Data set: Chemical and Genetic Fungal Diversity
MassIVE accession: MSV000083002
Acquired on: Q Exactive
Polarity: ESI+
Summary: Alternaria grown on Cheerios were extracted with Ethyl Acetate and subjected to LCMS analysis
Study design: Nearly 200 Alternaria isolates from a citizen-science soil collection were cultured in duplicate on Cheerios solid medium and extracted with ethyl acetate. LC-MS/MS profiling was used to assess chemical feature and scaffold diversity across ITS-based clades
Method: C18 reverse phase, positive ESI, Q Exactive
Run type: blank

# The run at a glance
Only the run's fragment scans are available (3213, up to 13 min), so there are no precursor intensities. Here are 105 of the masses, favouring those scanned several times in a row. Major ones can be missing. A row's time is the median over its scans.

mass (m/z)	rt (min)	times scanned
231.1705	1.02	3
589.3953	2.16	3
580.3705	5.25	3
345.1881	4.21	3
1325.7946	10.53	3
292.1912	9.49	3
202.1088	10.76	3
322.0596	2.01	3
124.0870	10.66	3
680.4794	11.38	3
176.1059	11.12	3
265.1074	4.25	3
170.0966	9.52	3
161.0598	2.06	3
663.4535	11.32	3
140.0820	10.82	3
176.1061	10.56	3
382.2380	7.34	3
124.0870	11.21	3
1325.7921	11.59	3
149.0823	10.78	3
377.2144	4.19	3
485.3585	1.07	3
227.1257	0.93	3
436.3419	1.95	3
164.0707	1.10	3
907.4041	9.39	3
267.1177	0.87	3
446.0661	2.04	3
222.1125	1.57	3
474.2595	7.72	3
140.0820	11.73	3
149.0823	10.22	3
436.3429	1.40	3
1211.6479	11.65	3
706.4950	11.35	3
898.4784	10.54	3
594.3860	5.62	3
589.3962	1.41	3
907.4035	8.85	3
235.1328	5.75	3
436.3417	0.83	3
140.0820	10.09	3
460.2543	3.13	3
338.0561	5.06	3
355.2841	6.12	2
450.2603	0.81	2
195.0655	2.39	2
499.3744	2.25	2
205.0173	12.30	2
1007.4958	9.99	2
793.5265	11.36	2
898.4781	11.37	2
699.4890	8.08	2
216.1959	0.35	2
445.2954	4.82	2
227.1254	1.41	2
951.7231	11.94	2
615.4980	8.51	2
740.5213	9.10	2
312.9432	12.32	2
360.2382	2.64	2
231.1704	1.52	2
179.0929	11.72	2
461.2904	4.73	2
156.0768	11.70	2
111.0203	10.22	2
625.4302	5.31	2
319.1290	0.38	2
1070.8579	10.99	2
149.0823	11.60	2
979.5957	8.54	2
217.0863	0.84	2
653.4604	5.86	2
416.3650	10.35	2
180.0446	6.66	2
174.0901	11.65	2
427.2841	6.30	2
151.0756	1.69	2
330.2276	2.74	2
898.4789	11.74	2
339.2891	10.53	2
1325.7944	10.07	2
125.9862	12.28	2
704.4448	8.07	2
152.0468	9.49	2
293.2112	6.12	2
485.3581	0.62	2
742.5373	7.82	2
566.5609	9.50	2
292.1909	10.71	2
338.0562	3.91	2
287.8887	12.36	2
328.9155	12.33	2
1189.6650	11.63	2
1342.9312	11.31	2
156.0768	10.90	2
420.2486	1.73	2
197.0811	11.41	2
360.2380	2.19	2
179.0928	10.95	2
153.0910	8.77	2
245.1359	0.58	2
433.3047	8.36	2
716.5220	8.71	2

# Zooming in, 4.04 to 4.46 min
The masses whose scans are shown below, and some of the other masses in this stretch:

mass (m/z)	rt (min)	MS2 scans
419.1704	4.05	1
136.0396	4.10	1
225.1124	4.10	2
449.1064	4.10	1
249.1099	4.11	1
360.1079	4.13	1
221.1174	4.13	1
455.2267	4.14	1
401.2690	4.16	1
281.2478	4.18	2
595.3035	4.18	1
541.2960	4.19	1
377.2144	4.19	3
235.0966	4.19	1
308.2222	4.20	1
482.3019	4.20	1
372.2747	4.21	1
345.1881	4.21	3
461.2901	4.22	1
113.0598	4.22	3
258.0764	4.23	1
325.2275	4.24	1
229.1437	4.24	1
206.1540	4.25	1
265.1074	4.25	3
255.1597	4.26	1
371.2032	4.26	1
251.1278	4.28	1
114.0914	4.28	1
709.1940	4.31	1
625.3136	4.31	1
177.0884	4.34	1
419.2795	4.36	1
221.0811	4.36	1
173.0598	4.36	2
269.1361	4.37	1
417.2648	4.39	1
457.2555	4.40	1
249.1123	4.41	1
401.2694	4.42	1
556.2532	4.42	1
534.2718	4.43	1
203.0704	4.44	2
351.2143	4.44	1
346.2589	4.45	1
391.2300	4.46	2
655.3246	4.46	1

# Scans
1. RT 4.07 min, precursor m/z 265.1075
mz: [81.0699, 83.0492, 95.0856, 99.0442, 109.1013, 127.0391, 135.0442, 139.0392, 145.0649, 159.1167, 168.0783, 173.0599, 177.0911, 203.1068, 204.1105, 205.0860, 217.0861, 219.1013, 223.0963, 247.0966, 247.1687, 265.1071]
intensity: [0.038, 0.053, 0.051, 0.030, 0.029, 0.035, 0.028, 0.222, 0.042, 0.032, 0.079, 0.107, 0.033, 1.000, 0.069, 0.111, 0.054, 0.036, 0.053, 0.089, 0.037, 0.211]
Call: Composition C14H17O5+; not identified further.
Peak assignments:
  m/z 265.1071 C14H17O5+ (precursor)
  m/z 247.0966 C14H15O4+ (loss of H2O)
  m/z 223.0963 C12H15O4+ (loss of C2H2O)
  m/z 217.0861 C13H13O3+ (loss of CH4O2)
  m/z 205.0860 C12H13O3+ (loss of C2H4O2)
  m/z 203.1068 C13H15O2+ (loss of CH2O3)
  m/z 173.0599 C11H9O2+ (loss of C3H8O3)
  m/z 145.0649 C10H9O+
  m/z 139.0392 C7H7O3+
  m/z 95.0856 C7H11+
  m/z 83.0492 C5H7O+

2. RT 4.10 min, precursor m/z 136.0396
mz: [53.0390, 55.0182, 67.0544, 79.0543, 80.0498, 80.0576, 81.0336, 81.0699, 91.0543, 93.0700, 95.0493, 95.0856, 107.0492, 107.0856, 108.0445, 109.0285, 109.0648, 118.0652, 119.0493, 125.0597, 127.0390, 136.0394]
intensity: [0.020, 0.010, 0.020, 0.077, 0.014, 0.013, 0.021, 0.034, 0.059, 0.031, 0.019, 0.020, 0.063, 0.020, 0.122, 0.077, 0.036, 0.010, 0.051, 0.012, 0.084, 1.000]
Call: Composition C7H6NO2+; not identified further.

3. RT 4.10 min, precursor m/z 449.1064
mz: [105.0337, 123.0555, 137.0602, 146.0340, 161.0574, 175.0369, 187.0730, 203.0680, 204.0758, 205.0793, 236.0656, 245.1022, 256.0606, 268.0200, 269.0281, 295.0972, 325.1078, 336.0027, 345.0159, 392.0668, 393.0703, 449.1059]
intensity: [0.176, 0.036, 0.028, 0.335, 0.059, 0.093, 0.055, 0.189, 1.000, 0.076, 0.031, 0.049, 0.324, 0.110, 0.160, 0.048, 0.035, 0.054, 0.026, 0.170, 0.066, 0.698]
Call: Likely formula C20H26O6S2 ([M+Na]+, ion C20H26NaO6S2+).
Peak assignments:
  m/z 449.1059 C20H26NaO6S2+ (precursor)
  m/z 269.0281 C10H14NaO3S2+
  m/z 268.0200 C10H13NaO3S2+•
  m/z 204.0758 C10H13NaO3+•
  m/z 203.0680 C10H12NaO3+
  m/z 187.0730 C10H12NaO2+
  m/z 175.0369 C8H8NaO3+
  m/z 161.0574 C8H10NaO2+
  m/z 146.0340 C7H7NaO2+•
  m/z 105.0337 C7H5O+

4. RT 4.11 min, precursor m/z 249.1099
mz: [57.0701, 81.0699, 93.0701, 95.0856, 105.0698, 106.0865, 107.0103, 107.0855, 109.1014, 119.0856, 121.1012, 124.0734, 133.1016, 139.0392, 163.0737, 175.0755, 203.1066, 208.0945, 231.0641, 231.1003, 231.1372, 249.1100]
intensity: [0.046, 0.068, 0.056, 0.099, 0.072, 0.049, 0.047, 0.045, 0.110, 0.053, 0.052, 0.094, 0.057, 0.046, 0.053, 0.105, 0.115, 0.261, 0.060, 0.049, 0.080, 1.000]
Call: Likely formula C12H18O4 ([M+Na]+, ion C12H18NaO4+). A better scan would help confirm this.
Peak assignments:
  m/z 249.1100 C12H18NaO4+ (precursor)
  m/z 231.1003 C12H16NaO3+ (loss of H2O)
  m/z 175.0755 C11H11O2+
  m/z 163.0737 C8H12NaO2+ (loss of C4H6O2)
  m/z 139.0392 C7H7O3+
  m/z 133.1016 C10H13+
  m/z 121.1012 C9H13+
  m/z 119.0856 C9H11+
  m/z 109.1014 C8H13+
  m/z 107.0855 C8H11+
  m/z 107.0103 C4H4NaO2+
  m/z 105.0698 C8H9+
  m/z 95.0856 C7H11+
  m/z 93.0701 C7H9+
  m/z 81.0699 C6H9+
  m/z 57.0701 C4H9+

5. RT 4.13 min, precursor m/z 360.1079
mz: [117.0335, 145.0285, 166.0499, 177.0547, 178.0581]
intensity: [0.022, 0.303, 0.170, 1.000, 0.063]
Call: Likely formula C18H17NO7 ([M+H]+, ion C18H18NO7+).
Peak assignments:
  m/z 177.0547 C10H9O3+
  m/z 166.0499 C8H8NO3+
  m/z 145.0285 C9H5O2+

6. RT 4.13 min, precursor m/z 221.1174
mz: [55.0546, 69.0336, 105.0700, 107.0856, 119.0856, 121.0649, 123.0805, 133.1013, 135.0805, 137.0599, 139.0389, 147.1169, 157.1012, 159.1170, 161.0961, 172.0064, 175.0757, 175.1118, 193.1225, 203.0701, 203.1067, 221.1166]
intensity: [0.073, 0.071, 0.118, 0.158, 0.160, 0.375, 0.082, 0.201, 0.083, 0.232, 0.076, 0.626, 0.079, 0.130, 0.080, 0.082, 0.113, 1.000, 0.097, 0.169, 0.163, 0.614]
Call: Likely formula C13H16O3 ([M+H]+, ion C13H17O3+).
Peak assignments:
  m/z 221.1166 C13H17O3+ (precursor)
  m/z 203.1067 C13H15O2+ (loss of H2O)
  m/z 193.1225 C12H17O2+ (loss of CO)
  m/z 175.1118 C12H15O+ (loss of CH2O2)
  m/z 175.0757 C11H11O2+ (loss of C2H6O)
  m/z 161.0961 C11H13O+ (loss of C2H4O2)
  m/z 159.1170 C12H15+ (loss of CH2O3)
  m/z 157.1012 C12H13+ (loss of CH2O2 + H2O)
  m/z 147.1169 C11H15+ (loss of C2H2O3)
  m/z 139.0389 C7H7O3+ (loss of C6H10)
  m/z 137.0599 C8H9O2+ (loss of C5H8O)
  m/z 135.0805 C9H11O+ (loss of C4H6O2)
  m/z 133.1013 C10H13+ (loss of C3H4O3)
  m/z 123.0805 C8H11O+ (loss of C5H6O2)
  m/z 121.0649 C8H9O+
  m/z 119.0856 C9H11+
  m/z 107.0856 C8H11+
  m/z 105.0700 C8H9+
  m/z 69.0336 C4H5O+
  m/z 55.0546 C4H7+

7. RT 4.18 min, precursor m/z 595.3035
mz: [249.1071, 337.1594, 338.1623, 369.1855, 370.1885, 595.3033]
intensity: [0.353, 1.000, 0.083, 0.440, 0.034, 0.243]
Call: Best ion formula, uncertain: C36H44NaO6+. This ion alone may not settle the call.
Peak assignments:
  m/z 595.3033 C36H44NaO6+ (precursor)
  m/z 369.1855 C26H25O2+
  m/z 337.1594 C25H21O+

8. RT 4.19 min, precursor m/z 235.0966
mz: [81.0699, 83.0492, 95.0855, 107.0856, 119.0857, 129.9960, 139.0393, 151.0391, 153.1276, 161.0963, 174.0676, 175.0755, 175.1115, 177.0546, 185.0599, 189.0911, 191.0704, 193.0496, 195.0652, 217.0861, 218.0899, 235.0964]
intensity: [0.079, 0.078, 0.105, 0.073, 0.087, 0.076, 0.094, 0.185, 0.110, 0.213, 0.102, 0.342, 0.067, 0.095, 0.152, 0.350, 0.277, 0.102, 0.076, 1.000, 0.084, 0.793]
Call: Likely formula C13H14O4 ([M+H]+, ion C13H15O4+).
Peak assignments:
  m/z 235.0964 C13H15O4+ (precursor)
  m/z 217.0861 C13H13O3+ (loss of H2O)
  m/z 195.0652 C10H11O4+ (loss of C3H4)
  m/z 193.0496 C10H9O4+ (loss of C3H6)
  m/z 191.0704 C11H11O3+ (loss of C2H4O)
  m/z 189.0911 C12H13O2+ (loss of CH2O2)
  m/z 185.0599 C12H9O2+
  m/z 177.0546 C10H9O3+ (loss of C3H6O)
  m/z 175.0755 C11H11O2+ (loss of C2H4O2)
  m/z 174.0676 C11H10O2+•
  m/z 161.0963 C11H13O+ (loss of C2H2O3)
  m/z 151.0391 C8H7O3+ (loss of C5H8O)
  m/z 139.0393 C7H7O3+ (loss of C6H8O)
  m/z 119.0857 C9H11+
  m/z 107.0856 C8H11+
  m/z 95.0855 C7H11+
  m/z 83.0492 C5H7O+
  m/z 81.0699 C6H9+

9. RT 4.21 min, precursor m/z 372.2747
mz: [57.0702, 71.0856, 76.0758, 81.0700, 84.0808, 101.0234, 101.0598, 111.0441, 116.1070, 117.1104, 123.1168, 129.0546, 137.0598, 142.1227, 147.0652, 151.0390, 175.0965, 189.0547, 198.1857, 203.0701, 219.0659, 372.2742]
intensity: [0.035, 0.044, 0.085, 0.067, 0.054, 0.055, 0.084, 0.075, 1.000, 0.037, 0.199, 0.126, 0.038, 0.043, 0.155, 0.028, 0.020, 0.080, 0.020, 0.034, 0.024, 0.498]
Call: Likely formula C20H37NO5 ([M+H]+, ion C20H38NO5+).
Structure candidates for C20H37NO5 [M+H]+, most likely first:
  CCOC(=O)CCCCC(=O)OC1CC(C)(C)N(CCOC)C(C)(C)C1 (in silico), p=0.13
  other, p=0.87
Peak assignments:
  m/z 372.2742 C20H38NO5+ (precursor)
  m/z 147.0652 C6H11O4+
  m/z 142.1227 C8H16NO+
  m/z 129.0546 C6H9O3+
  m/z 123.1168 C9H15+
  m/z 116.1070 C6H14NO+
  m/z 111.0441 C6H7O2+
  m/z 101.0598 C5H9O2+
  m/z 101.0234 C4H5O3+
  m/z 84.0808 C5H10N+
  m/z 81.0700 C6H9+
  m/z 76.0758 C3H10NO+
  m/z 71.0856 C5H11+

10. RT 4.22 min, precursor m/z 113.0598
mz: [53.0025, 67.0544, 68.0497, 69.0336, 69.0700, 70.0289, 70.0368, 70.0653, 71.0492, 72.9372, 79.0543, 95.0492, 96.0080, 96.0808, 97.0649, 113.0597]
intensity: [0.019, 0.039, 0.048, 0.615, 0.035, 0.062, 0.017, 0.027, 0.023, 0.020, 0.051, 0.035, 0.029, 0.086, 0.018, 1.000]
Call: Composition C6H9O2+; not identified further. Possibly formed in the source.
Peak assignments:
  m/z 113.0597 C6H9O2+ (precursor)
  m/z 95.0492 C6H7O+ (loss of H2O)
  m/z 69.0700 C5H9+ (loss of CO2)
  m/z 69.0336 C4H5O+ (loss of C2H4O)
  m/z 67.0544 C5H7+ (loss of CH2O2)

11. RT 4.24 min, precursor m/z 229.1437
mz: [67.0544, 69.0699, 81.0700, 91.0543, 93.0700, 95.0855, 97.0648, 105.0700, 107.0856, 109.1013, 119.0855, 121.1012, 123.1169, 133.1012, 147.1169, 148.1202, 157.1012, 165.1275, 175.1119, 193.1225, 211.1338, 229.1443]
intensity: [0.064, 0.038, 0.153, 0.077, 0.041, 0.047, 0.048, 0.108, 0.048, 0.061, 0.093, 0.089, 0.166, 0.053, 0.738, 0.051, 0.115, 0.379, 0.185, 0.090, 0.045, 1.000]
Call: Likely the lipid FA 12:2;O2 (C12H20O4, [M+H]+).
Peak assignments:
  m/z 229.1443 C12H21O4+ (precursor)
  m/z 211.1338 C12H19O3+ (loss of H2O)
  m/z 193.1225 C12H17O2+ (loss of 2 H2O)
  m/z 175.1119 C12H15O+ (loss of 3 H2O)
  m/z 165.1275 C11H17O+ (loss of CH2O2 + H2O)
  m/z 157.1012 C12H13+
  m/z 147.1169 C11H15+
  m/z 133.1012 C10H13+
  m/z 123.1169 C9H15+
  m/z 121.1012 C9H13+
  m/z 119.0855 C9H11+
  m/z 109.1013 C8H13+
  m/z 107.0856 C8H11+
  m/z 105.0700 C8H9+
  m/z 97.0648 C6H9O+
  m/z 95.0855 C7H11+
  m/z 93.0700 C7H9+
  m/z 91.0543 C7H7+
  m/z 81.0700 C6H9+
  m/z 69.0699 C5H9+
  m/z 67.0544 C5H7+

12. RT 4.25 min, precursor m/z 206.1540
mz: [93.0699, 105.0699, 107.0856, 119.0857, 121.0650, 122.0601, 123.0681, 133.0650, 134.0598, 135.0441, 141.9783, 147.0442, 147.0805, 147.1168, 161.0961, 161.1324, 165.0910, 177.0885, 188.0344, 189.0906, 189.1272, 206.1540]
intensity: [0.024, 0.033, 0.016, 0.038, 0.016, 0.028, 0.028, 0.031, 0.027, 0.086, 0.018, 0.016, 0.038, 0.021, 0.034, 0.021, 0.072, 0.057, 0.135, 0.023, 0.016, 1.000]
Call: Best ion formula, uncertain: C13H20NO+.

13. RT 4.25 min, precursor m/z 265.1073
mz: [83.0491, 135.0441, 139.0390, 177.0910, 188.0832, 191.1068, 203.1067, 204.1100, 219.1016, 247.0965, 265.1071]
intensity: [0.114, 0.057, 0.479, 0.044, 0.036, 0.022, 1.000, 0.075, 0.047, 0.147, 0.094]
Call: Composition C14H17O5+; not identified further.
Peak assignments:
  m/z 265.1071 C14H17O5+ (precursor)
  m/z 247.0965 C14H15O4+ (loss of H2O)
  m/z 219.1016 C13H15O3+ (loss of CH2O2)
  m/z 203.1067 C13H15O2+ (loss of CH2O3)
  m/z 177.0910 C11H13O2+ (loss of C3H4O3)
  m/z 139.0390 C7H7O3+
  m/z 135.0441 C8H7O2+
  m/z 83.0491 C5H7O+

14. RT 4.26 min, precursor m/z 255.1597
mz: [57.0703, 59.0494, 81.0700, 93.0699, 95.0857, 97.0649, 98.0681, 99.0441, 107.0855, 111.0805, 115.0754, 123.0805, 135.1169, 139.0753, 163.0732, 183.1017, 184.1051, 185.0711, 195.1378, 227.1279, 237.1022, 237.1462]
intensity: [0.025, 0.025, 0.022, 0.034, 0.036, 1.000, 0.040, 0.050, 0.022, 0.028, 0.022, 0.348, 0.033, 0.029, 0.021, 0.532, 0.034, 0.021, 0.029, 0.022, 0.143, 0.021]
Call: Likely formula C14H22O4 ([M+H]+, ion C14H23O4+).
Peak assignments:
  m/z 183.1017 C10H15O3+ (loss of C4H8O)
  m/z 123.0805 C8H11O+
  m/z 99.0441 C5H7O2+
  m/z 97.0649 C6H9O+

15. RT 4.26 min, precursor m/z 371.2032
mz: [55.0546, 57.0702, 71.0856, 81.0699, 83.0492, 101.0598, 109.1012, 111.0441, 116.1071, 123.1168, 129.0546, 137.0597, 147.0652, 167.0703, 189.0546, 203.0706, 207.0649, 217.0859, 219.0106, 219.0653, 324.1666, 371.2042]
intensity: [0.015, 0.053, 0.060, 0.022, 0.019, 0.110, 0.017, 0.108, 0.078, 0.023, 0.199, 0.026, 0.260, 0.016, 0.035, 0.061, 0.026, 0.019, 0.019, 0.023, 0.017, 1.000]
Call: Low-mass fragments fit 147.0652 C6H11O4+, 129.0546 C6H9O3+, 123.1168 C9H15+, 116.1071 C6H14NO+, 111.0441 C6H7O2+, 109.1012 C8H13+, 101.0598 C5H9O2+, 83.0492 C5H7O+, 81.0699 C6H9+, 71.0856 C5H11+, 57.0702 C4H9+, 55.0546 C4H7+. No confident formula. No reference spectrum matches.

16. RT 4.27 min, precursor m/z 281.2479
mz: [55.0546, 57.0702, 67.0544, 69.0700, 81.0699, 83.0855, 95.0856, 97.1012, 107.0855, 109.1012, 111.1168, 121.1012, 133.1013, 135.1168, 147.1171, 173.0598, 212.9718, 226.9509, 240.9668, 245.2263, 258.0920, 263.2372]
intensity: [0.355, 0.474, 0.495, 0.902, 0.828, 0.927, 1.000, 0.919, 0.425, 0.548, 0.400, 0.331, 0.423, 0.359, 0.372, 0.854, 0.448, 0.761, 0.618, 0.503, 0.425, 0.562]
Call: Composition C18H33O2+; not identified further.
Peak assignments:
  m/z 263.2372 C18H31O+ (loss of H2O)
  m/z 245.2263 C18H29+ (loss of 2 H2O)
  m/z 147.1171 C11H15+
  m/z 135.1168 C10H15+
  m/z 133.1013 C10H13+
  m/z 121.1012 C9H13+
  m/z 111.1168 C8H15+
  m/z 109.1012 C8H13+
  m/z 107.0855 C8H11+
  m/z 97.1012 C7H13+
  m/z 95.0856 C7H11+
  m/z 83.0855 C6H11+
  m/z 81.0699 C6H9+
  m/z 69.0700 C5H9+
  m/z 67.0544 C5H7+
  m/z 57.0702 C4H9+
  m/z 55.0546 C4H7+

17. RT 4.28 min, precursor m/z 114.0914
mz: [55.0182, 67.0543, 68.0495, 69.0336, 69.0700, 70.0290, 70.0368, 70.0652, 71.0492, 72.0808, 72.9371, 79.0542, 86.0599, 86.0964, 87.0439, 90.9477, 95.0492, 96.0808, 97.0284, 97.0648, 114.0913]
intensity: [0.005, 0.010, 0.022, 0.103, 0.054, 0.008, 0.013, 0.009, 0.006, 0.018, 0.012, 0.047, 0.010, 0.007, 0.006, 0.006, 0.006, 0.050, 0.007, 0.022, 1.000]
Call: Composition C6H12NO+; not identified further.
Peak assignments:
  m/z 114.0913 C6H12NO+ (precursor)
  m/z 97.0648 C6H9O+ (loss of NH3)
  m/z 96.0808 C6H10N+ (loss of H2O)
  m/z 86.0964 C5H12N+ (loss of CO)
  m/z 86.0599 C4H8NO+ (loss of C2H4)
  m/z 79.0542 C6H7+ (loss of H2O + NH3)
  m/z 72.0808 C4H10N+ (loss of C2H2O)
  m/z 71.0492 C4H7O+ (loss of C2H5N)
  m/z 70.0652 C4H8N+ (loss of C2H4O)
  m/z 70.0290 C3H4NO+ (loss of C3H8)
  m/z 69.0700 C5H9+ (loss of CH3NO)
  m/z 69.0336 C4H5O+ (loss of C2H7N)
  m/z 68.0495 C4H6N+ (loss of C2H6O)
  m/z 67.0543 C5H7+ (loss of CH5NO)
  m/z 55.0182 C3H3O+ (loss of C3H9N)

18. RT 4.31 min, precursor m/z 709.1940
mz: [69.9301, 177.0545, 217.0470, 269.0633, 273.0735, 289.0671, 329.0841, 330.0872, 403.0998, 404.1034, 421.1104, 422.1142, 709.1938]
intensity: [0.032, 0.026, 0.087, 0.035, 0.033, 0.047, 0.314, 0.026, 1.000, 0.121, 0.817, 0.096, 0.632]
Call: Likely formula C30H38O18 ([M+Na]+, ion C30H38NaO18+). Class: Carboxylic acids and derivatives.
Structure candidates for C30H38O18 [M+Na]+, most likely first:
  COc1cc(C=CC(=O)OCC2OC(COC(C)=O)(OC3OC(COC(C)=O)C(OC(C)=O)C(OC(C)=O)C3O)C(O)C2O)ccc1O (in silico), p=0.09
  COc1cc(C=CC(=O)OCC2OC(COC(C)=O)(OC3OC(COC(C)=O)C(OC(C)=O)C(O)C3OC(C)=O)C(O)C2O)ccc1O, p=0.05
  COc1cc(C=CC(=O)OC2C(O)C(CO)OC2(COC(C)=O)OC2OC(COC(C)=O)C(O)C(OC(C)=O)C2OC(C)=O)ccc1O, p=0.04
  other, p=0.82
Peak assignments:
  m/z 709.1938 C30H38NaO18+ (precursor)
  m/z 421.1104 C18H22NaO10+
  m/z 403.0998 C18H20NaO9+
  m/z 329.0841 C12H18NaO9+
  m/z 217.0470 C10H10NaO4+

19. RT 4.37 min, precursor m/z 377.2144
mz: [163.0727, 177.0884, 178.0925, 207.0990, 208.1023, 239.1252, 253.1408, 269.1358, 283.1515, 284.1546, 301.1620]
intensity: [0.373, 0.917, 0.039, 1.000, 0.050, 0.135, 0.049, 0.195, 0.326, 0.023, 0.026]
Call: C14H28N6O6, [M+H]+, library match (level 2). SMILES COCN(CO)c1nc(N(COC)COC)nc(N(COC)COC)n1.
Peak assignments:
  m/z 301.1620 C11H21N6O4+ (loss of C3H8O2)
  m/z 283.1515 C11H19N6O3+
  m/z 207.0990 C8H11N6O+
  m/z 177.0884 C7H9N6+
  m/z 163.0727 C6H7N6+

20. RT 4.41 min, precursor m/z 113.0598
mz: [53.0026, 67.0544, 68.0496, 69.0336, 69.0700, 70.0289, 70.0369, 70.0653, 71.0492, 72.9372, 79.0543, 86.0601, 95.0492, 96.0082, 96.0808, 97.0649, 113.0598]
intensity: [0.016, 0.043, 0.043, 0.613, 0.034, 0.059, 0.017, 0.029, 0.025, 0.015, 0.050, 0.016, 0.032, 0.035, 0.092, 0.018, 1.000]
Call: Composition C6H9O2+; not identified further. Possibly formed in the source.
Peak assignments:
  m/z 113.0598 C6H9O2+ (precursor)
  m/z 95.0492 C6H7O+ (loss of H2O)
  m/z 71.0492 C4H7O+ (loss of C2H2O)
  m/z 69.0700 C5H9+ (loss of CO2)
  m/z 69.0336 C4H5O+ (loss of C2H4O)
  m/z 67.0544 C5H7+ (loss of CH2O2)

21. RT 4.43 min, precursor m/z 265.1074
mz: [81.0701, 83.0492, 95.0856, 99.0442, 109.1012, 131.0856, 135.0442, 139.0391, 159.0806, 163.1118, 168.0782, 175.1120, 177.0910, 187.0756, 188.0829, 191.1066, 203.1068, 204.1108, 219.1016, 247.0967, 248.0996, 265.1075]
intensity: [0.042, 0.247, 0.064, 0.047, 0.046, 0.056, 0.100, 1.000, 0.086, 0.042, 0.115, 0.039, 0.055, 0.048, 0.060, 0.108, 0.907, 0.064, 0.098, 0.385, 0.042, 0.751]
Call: Composition C14H17O5+; not identified further.
Peak assignments:
  m/z 265.1075 C14H17O5+ (precursor)
  m/z 247.0967 C14H15O4+ (loss of H2O)
  m/z 219.1016 C13H15O3+ (loss of CH2O2)
  m/z 203.1068 C13H15O2+ (loss of CH2O3)
  m/z 191.1066 C12H15O2+ (loss of C2H2O3)
  m/z 187.0756 C12H11O2+ (loss of C2H6O3)
  m/z 177.0910 C11H13O2+ (loss of C3H4O3)
  m/z 168.0782 C9H12O3+•
  m/z 163.1118 C11H15O+
  m/z 159.0806 C11H11O+
  m/z 139.0391 C7H7O3+
  m/z 135.0442 C8H7O2+
  m/z 131.0856 C10H11+
  m/z 109.1012 C8H13+
  m/z 99.0442 C5H7O2+
  m/z 95.0856 C7H11+
  m/z 83.0492 C5H7O+
  m/z 81.0701 C6H9+

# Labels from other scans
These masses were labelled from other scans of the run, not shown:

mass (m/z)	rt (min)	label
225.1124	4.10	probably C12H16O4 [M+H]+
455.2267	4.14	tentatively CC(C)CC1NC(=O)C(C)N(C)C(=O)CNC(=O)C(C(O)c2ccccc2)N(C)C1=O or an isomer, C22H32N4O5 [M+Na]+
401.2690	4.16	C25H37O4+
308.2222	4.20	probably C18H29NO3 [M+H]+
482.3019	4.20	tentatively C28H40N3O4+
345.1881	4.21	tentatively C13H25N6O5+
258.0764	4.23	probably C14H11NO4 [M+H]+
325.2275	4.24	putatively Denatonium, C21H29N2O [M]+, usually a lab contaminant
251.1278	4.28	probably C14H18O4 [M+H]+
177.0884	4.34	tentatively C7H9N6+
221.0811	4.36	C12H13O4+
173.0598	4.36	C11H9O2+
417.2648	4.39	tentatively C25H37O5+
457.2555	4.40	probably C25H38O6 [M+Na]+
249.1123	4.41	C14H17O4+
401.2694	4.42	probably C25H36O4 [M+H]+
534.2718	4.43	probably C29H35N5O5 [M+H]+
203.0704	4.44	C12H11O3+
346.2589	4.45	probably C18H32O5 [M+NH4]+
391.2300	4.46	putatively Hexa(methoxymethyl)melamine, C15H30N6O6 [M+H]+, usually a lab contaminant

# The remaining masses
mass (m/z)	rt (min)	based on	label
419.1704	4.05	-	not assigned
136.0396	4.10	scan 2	probably C7H6NO2+
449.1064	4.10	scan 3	probably C20H26O6S2 [M+Na]+
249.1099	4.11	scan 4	probably C12H18O4 [M+Na]+
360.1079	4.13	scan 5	probably C18H17NO7 [M+H]+
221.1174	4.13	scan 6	probably C13H16O3 [M+H]+
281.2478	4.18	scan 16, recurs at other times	C18H33O2+ (perhaps background, or a peak's tail)
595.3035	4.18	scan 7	tentatively C36H44NaO6+
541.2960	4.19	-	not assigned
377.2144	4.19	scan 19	putatively COCN(CO)c1nc(N(COC)COC)nc(N(COC)COC)n1, C14H28N6O6 [M+H]+, usually a lab contaminant
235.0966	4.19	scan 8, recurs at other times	probably C13H14O4 [M+H]+ (perhaps background, or a peak's tail)
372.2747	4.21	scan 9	probably C20H37NO5 [M+H]+
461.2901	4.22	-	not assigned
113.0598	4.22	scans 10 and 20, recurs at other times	C6H9O2+ (perhaps background, or a peak's tail)
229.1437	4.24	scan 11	likely FA 12:2;O2, C12H20O4 [M+H]+
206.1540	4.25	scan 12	tentatively C13H20NO+
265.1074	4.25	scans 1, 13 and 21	C14H17O5+
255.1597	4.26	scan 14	probably C14H22O4 [M+H]+
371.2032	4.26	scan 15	not assigned
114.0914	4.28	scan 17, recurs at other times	C6H12NO+ (perhaps background, or a peak's tail)
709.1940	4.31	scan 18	probably C30H38O18 [M+Na]+
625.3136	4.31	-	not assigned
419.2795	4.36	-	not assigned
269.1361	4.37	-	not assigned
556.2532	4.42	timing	probably [M+Na]+ of the molecule that gives 534.2718 (C29H35N5O5)
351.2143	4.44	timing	probably [M+Na]+ of the molecule that gives 346.2589 (C18H32O5)
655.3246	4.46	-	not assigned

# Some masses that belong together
- At 4.43 min, 2 masses probably come from one molecule, C29H35N5O5: 534.2718 [M+H]+ and 556.2532 [M+Na]+.
- At 4.45 min, 2 masses probably come from one molecule, C18H32O5: 346.2589 [M+NH4]+ and 351.2143 [M+Na]+.